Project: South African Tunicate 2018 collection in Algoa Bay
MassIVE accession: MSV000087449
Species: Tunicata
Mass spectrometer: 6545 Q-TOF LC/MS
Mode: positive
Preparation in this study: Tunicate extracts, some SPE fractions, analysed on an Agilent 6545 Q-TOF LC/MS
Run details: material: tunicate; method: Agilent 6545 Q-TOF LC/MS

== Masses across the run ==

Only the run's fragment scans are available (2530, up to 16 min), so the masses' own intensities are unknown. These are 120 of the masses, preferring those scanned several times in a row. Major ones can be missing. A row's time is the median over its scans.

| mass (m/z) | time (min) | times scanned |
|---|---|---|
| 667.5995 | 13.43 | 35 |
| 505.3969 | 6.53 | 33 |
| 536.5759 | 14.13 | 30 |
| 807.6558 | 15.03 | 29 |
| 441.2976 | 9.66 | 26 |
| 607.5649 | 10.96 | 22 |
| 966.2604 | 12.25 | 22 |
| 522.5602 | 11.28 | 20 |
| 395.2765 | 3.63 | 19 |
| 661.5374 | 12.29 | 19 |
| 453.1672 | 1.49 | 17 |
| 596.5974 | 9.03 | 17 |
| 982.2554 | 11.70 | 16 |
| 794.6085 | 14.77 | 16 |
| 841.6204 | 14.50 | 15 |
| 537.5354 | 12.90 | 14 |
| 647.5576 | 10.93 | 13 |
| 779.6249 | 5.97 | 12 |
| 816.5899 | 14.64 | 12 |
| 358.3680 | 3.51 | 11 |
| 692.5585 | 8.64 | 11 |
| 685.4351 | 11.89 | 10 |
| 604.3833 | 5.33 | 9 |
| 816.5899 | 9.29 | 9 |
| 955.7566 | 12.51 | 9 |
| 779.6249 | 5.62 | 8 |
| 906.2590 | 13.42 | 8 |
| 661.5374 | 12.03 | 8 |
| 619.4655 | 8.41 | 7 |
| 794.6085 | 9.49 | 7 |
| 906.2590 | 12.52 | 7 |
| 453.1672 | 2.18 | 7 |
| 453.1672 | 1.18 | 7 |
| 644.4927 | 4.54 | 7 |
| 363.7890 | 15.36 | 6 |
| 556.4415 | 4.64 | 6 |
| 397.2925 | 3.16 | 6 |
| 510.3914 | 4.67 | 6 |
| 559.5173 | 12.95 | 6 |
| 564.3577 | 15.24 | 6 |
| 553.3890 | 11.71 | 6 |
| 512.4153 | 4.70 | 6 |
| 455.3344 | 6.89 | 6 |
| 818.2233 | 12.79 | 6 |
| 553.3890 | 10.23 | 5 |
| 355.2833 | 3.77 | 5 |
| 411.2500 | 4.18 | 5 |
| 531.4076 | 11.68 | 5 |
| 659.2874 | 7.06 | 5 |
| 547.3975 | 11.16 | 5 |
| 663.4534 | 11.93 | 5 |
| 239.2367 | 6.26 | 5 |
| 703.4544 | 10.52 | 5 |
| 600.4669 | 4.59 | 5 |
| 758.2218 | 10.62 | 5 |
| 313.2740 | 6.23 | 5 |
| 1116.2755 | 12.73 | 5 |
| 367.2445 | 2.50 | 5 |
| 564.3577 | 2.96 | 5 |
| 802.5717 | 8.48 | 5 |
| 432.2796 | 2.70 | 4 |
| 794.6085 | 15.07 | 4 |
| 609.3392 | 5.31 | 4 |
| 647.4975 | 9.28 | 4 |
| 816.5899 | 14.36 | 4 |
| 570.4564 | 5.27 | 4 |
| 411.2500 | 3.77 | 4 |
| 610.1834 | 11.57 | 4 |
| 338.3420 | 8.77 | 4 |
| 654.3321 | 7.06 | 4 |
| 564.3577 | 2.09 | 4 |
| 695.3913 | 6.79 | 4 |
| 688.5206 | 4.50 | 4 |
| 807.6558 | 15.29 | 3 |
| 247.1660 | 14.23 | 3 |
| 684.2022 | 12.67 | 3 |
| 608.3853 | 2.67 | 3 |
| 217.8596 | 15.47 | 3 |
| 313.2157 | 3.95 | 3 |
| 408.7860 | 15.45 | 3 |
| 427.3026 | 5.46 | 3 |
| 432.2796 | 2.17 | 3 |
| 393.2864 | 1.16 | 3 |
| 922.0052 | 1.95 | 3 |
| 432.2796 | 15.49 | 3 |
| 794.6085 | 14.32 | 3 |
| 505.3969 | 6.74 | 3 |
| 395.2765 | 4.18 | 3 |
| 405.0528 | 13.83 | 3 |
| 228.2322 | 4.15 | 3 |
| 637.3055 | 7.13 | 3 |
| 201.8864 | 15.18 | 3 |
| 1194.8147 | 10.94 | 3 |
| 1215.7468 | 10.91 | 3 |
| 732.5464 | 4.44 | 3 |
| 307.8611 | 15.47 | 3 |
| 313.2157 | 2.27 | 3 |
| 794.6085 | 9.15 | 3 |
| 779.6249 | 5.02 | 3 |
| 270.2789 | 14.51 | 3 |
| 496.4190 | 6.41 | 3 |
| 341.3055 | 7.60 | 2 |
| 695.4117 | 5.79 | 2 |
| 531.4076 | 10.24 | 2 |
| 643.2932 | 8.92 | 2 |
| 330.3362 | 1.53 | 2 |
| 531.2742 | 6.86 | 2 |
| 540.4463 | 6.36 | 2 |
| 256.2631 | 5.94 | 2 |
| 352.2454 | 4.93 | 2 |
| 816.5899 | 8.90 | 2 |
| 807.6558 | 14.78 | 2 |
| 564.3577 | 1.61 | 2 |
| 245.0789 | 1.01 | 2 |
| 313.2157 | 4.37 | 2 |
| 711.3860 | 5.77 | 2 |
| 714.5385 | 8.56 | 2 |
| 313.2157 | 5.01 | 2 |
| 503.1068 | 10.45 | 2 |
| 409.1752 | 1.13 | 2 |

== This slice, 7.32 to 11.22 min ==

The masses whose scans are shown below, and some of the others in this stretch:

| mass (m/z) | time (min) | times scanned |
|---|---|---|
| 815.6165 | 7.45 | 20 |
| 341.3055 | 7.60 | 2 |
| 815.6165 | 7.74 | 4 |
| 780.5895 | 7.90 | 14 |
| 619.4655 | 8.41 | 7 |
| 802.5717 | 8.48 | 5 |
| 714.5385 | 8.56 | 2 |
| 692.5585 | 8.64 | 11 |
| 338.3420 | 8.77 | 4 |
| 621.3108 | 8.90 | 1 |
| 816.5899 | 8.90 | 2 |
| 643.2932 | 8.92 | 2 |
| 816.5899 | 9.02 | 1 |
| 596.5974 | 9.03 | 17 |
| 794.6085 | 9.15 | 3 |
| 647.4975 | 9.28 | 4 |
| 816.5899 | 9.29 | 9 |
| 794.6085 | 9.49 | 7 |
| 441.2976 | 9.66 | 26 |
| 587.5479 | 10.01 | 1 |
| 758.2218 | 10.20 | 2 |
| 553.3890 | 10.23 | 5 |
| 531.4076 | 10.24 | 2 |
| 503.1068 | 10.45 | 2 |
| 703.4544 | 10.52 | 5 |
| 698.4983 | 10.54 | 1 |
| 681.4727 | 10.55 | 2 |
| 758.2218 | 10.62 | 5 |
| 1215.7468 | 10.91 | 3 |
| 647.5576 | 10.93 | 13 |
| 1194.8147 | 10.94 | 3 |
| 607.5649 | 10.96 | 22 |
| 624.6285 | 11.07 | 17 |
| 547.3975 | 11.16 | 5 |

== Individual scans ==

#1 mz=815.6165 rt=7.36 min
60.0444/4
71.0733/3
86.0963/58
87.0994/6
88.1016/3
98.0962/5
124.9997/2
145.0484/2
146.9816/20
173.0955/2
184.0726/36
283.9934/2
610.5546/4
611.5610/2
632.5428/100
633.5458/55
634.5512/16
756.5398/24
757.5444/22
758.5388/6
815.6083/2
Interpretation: Precursor loses C3H9N to 756.5398. Low-mass fragments fit 86.0963 C5H12N+. No formula scored well. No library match.

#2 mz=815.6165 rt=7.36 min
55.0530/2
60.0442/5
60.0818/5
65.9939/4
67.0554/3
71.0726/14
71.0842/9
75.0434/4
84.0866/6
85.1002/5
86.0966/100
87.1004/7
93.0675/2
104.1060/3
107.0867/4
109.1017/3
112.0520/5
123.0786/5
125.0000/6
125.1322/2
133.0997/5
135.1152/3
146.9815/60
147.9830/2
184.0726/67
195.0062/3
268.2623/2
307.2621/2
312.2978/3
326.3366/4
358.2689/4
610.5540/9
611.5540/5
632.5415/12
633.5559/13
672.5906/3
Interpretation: Low-mass fragments fit 86.0966 C5H12N+, 60.0442 C2H6NO+. No formula scored well. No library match.

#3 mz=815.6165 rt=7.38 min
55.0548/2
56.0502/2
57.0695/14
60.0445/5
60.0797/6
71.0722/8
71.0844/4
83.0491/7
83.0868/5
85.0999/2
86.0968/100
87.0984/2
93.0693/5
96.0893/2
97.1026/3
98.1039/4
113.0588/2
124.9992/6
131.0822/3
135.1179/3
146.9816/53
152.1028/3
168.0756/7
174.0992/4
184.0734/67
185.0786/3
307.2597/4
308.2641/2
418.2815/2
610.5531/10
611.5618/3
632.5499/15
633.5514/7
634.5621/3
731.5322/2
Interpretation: Low-mass fragments fit 93.0693 C7H9+, 86.0968 C5H12N+, 57.0695 C4H9+. No formula scored well. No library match.

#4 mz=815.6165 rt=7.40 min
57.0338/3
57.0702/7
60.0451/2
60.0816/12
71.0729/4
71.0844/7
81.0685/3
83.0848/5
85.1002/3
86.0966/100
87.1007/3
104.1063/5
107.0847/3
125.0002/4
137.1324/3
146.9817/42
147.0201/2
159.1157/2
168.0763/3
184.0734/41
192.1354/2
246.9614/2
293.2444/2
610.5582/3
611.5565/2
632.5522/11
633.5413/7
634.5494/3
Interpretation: Low-mass fragments fit 104.1063 C5H14NO+, 86.0966 C5H12N+, 83.0848 C6H11+, 60.0816 C3H10N+, 57.0702 C4H9+. No formula scored well. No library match.

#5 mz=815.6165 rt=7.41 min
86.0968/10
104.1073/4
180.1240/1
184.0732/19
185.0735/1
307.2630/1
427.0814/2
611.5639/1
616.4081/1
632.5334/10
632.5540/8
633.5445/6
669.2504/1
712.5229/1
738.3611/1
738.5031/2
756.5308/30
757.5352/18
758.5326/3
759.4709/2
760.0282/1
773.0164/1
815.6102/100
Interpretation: Low-mass fragments fit 104.1073 C5H14NO+, 86.0968 C5H12N+. No formula scored well. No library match.

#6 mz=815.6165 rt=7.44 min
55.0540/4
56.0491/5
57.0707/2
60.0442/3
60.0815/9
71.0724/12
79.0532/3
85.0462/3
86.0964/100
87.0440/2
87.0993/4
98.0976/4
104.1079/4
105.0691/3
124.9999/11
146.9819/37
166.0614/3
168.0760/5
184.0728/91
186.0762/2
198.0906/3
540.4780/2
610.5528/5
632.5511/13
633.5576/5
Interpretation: Low-mass fragments fit 168.0760 C7H10N3O2+, 86.0964 C5H12N+, 60.0815 C3H10N+. No formula scored well. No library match.

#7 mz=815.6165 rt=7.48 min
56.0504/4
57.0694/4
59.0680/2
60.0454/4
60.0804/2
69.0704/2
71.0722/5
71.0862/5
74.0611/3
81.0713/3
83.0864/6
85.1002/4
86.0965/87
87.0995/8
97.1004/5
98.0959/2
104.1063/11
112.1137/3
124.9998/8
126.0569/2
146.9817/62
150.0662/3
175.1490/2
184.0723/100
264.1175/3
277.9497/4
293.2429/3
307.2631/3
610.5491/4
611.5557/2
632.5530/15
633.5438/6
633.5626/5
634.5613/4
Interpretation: Low-mass fragments fit 104.1063 C5H14NO+, 86.0965 C5H12N+. No formula scored well. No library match.

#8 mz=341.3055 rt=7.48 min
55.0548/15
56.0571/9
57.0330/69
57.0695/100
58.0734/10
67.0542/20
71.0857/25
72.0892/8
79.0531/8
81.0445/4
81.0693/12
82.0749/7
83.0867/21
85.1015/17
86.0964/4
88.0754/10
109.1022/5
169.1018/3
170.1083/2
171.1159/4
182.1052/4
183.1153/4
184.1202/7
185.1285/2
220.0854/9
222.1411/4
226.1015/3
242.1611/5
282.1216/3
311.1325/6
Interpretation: Tentatively the lipid MG 18:0 (C21H42O4, [M+H-H2O]+). Estimated probability 0.54.
Fragment ions:
85.1015 C6H13+
81.0693 C6H9+
71.0857 C5H11+
67.0542 C5H7+
57.0695 C4H9+
57.0330 C3H5O+
55.0548 C4H7+

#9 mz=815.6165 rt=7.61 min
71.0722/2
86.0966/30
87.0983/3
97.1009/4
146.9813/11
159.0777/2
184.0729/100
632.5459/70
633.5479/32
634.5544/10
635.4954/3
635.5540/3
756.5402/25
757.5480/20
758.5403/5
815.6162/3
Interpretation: Precursor loses C3H9N to 756.5402. Low-mass fragments fit 86.0966 C5H12N+. No formula scored well. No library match.

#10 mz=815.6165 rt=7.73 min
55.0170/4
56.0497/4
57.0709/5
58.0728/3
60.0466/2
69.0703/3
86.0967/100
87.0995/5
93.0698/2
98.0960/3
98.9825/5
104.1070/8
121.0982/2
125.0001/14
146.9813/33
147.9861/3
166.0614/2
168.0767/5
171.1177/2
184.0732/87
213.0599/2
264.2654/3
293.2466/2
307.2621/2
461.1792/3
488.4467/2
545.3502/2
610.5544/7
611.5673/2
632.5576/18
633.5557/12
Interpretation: Low-mass fragments fit 104.1070 C5H14NO+, 86.0967 C5H12N+. No formula scored well. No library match.

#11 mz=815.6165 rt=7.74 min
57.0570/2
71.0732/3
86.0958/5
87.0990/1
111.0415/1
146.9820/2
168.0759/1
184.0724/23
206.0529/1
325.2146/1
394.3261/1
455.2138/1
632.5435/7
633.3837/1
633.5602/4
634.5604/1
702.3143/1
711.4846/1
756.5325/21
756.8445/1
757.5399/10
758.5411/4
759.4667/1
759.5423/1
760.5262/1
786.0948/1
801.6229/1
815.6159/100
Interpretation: Low-mass fragments fit 168.0759 C7H10N3O2+, 86.0958 C5H12N+. No formula scored well. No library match.

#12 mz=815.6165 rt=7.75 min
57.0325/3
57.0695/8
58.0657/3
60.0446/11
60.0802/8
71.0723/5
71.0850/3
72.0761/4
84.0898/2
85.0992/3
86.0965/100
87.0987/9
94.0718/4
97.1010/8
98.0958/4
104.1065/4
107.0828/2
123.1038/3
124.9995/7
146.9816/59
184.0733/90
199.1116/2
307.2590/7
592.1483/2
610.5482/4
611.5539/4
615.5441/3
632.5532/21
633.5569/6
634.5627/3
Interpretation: Low-mass fragments fit 97.1010 C7H13+, 86.0965 C5H12N+, 60.0802 C3H10N+, 60.0446 C2H6NO+, 57.0695 C4H9+. No formula scored well. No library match.

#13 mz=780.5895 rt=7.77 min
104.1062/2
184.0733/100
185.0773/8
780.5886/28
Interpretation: Best ion formula, uncertain: C45H83NO7P+. Estimated probability 0.88.
Fragment ions:
780.5886 C45H83NO7P+ (precursor)
184.0733 C5H15NO4P+

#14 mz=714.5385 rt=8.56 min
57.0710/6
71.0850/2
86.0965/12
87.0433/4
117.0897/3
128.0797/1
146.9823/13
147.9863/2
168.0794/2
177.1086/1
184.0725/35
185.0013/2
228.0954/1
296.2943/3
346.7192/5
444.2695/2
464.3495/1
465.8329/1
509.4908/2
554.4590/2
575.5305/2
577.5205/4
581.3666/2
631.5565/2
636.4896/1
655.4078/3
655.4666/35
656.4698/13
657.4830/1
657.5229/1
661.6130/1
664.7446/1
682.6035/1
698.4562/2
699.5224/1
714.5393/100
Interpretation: Best ion formula, uncertain: C38H78NNaO7P+. Estimated probability 0.89. Likely class: Glycerophospholipids.
Fragment ions:
714.5393 C38H78NNaO7P+ (precursor)
657.4830 C35H71NaO7P+ loss of C3H7N
655.4666 C35H69NaO7P+ loss of C3H9N
577.5205 C37H69O4+
509.4908 C33H65O3+
296.2943 C19H38NO+
146.9823 C2H5NaO4P+
87.0433 C4H7O2+
86.0965 C5H12N+
71.0850 C5H11+

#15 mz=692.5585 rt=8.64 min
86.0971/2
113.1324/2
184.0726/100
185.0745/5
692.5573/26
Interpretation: Lipid: PC O-30:0 (C38H78NO7P, [M+H]+). Sum composition; the individual chains are not resolved.
Fragment ions:
692.5573 C38H79NO7P+ (precursor)
184.0726 C5H15NO4P+

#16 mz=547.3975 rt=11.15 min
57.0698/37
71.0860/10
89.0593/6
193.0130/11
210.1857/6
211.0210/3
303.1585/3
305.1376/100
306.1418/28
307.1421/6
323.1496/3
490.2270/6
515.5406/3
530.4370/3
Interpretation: C33H55O6+; most likely C33H54O6 as [M+H]+. No structure assigned. Estimated probability 0.94. Likely class: Benzene and substituted derivatives.
Fragment ions:
305.1376 C17H21O5+
193.0130 C9H5O5+
71.0860 C5H11+
57.0698 C4H9+

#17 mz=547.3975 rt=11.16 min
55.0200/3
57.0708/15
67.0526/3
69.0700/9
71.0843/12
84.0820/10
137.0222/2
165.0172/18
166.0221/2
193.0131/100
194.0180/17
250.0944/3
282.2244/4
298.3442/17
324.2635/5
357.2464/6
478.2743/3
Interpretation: Tentatively Tris(2-ethylhexyl)trimellitate, CCCCC(CC)COC(=O)c1ccc(C(=O)OCC(CC)CCCC)c(C(=O)OCC(CC)CCCC)c1 or a related isomer (C33H54O6, [M+H]+). A better scan would help confirm this. Estimated probability 0.53.
Fragment ions:
193.0131 C9H5O5+
165.0172 C8H5O4+
69.0700 C5H9+
57.0708 C4H9+

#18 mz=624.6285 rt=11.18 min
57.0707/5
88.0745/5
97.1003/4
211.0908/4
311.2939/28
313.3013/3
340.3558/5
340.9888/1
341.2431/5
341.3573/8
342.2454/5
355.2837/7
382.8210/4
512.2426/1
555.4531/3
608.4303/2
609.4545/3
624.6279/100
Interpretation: Best ion formula, uncertain: C40H82NO3+.

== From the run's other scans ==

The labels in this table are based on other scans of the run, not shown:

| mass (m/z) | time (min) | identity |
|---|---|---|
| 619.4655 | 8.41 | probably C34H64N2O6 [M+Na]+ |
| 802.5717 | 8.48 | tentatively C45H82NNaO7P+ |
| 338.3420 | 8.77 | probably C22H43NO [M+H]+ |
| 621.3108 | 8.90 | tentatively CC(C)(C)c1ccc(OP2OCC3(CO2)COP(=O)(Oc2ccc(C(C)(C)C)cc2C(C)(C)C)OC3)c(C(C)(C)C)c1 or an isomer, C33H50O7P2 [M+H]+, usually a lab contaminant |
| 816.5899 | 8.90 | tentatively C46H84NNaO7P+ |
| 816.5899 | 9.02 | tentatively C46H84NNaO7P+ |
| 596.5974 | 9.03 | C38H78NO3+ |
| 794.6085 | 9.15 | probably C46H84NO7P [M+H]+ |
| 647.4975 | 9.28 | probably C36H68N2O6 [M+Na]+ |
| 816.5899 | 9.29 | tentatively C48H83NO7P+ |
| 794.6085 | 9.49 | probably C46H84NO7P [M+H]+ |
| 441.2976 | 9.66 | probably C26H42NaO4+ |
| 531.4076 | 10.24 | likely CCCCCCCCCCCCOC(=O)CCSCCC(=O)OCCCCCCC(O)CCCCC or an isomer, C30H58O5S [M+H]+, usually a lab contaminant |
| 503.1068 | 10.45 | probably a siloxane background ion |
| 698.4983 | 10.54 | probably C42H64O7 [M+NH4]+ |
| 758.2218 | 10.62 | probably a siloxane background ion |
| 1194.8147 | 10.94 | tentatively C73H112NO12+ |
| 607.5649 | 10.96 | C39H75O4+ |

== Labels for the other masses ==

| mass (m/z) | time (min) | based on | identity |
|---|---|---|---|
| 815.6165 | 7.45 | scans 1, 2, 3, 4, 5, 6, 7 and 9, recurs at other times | unknown (perhaps background, or a peak's tail) |
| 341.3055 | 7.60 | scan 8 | tentatively MG 18:0, C21H42O4 [M+H-H2O]+ |
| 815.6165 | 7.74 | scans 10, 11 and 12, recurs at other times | unknown (perhaps background, or a peak's tail) |
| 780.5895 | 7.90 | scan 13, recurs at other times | tentatively C45H83NO7P+ (perhaps background, or a peak's tail) |
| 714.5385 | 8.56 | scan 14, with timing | probably [M+Na]+ of the molecule that gives 692.5585 (PC O-30:0) |
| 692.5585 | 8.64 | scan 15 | PC O-30:0, C38H78NO7P [M+H]+ |
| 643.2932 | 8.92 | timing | probably [M+Na]+ of the molecule that gives 621.3108 (C33H50O7P2), usually a lab contaminant |
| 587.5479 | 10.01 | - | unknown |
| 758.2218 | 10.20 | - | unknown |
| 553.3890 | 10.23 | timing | probably [M+Na]+ of the molecule that gives 531.4076 (likely CCCCCCCCCCCCOC(=O)CCSCCC(=O)OCCCCCCC(O)CCCCC or an isomer), usually a lab contaminant |
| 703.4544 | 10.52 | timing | probably [M+Na]+ of the molecule that gives 698.4983 (C42H64O7) |
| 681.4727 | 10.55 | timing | probably [M+H]+ of the molecule that gives 698.4983 (C42H64O7) |
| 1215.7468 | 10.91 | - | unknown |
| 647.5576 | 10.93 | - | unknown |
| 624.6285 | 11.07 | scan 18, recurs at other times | tentatively C40H82NO3+ (perhaps background, or a peak's tail) |
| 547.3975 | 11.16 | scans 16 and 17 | tentatively Tris(2-ethylhexyl)trimellitate or an isomer, C33H54O6 [M+H]+, usually a lab contaminant |

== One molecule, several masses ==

- At 8.64 min, 2 masses probably come from one molecule, PC O-30:0 (C38H78NO7P): 692.5585 [M+H]+ and 714.5385 [M+Na]+.
- At 8.90 min, 2 masses probably come from one molecule, tentatively CC(C)(C)c1ccc(OP2OCC3(CO2)COP(=O)(Oc2ccc(C(C)(C)C)cc2C(C)(C)C)OC3)c(C(C)(C)C)c1 or an isomer (C33H50O7P2), usually a lab contaminant: 621.3108 [M+H]+ and 643.2932 [M+Na]+.
- At 10.24 min, 2 masses probably come from one molecule, likely CCCCCCCCCCCCOC(=O)CCSCCC(=O)OCCCCCCC(O)CCCCC or an isomer (C30H58O5S), usually a lab contaminant: 531.4076 [M+H]+ and 553.3890 [M+Na]+.
- At 10.54 min, 3 masses probably come from one molecule, C42H64O7: 698.4983 [M+NH4]+, 681.4727 [M+H]+ and 703.4544 [M+Na]+.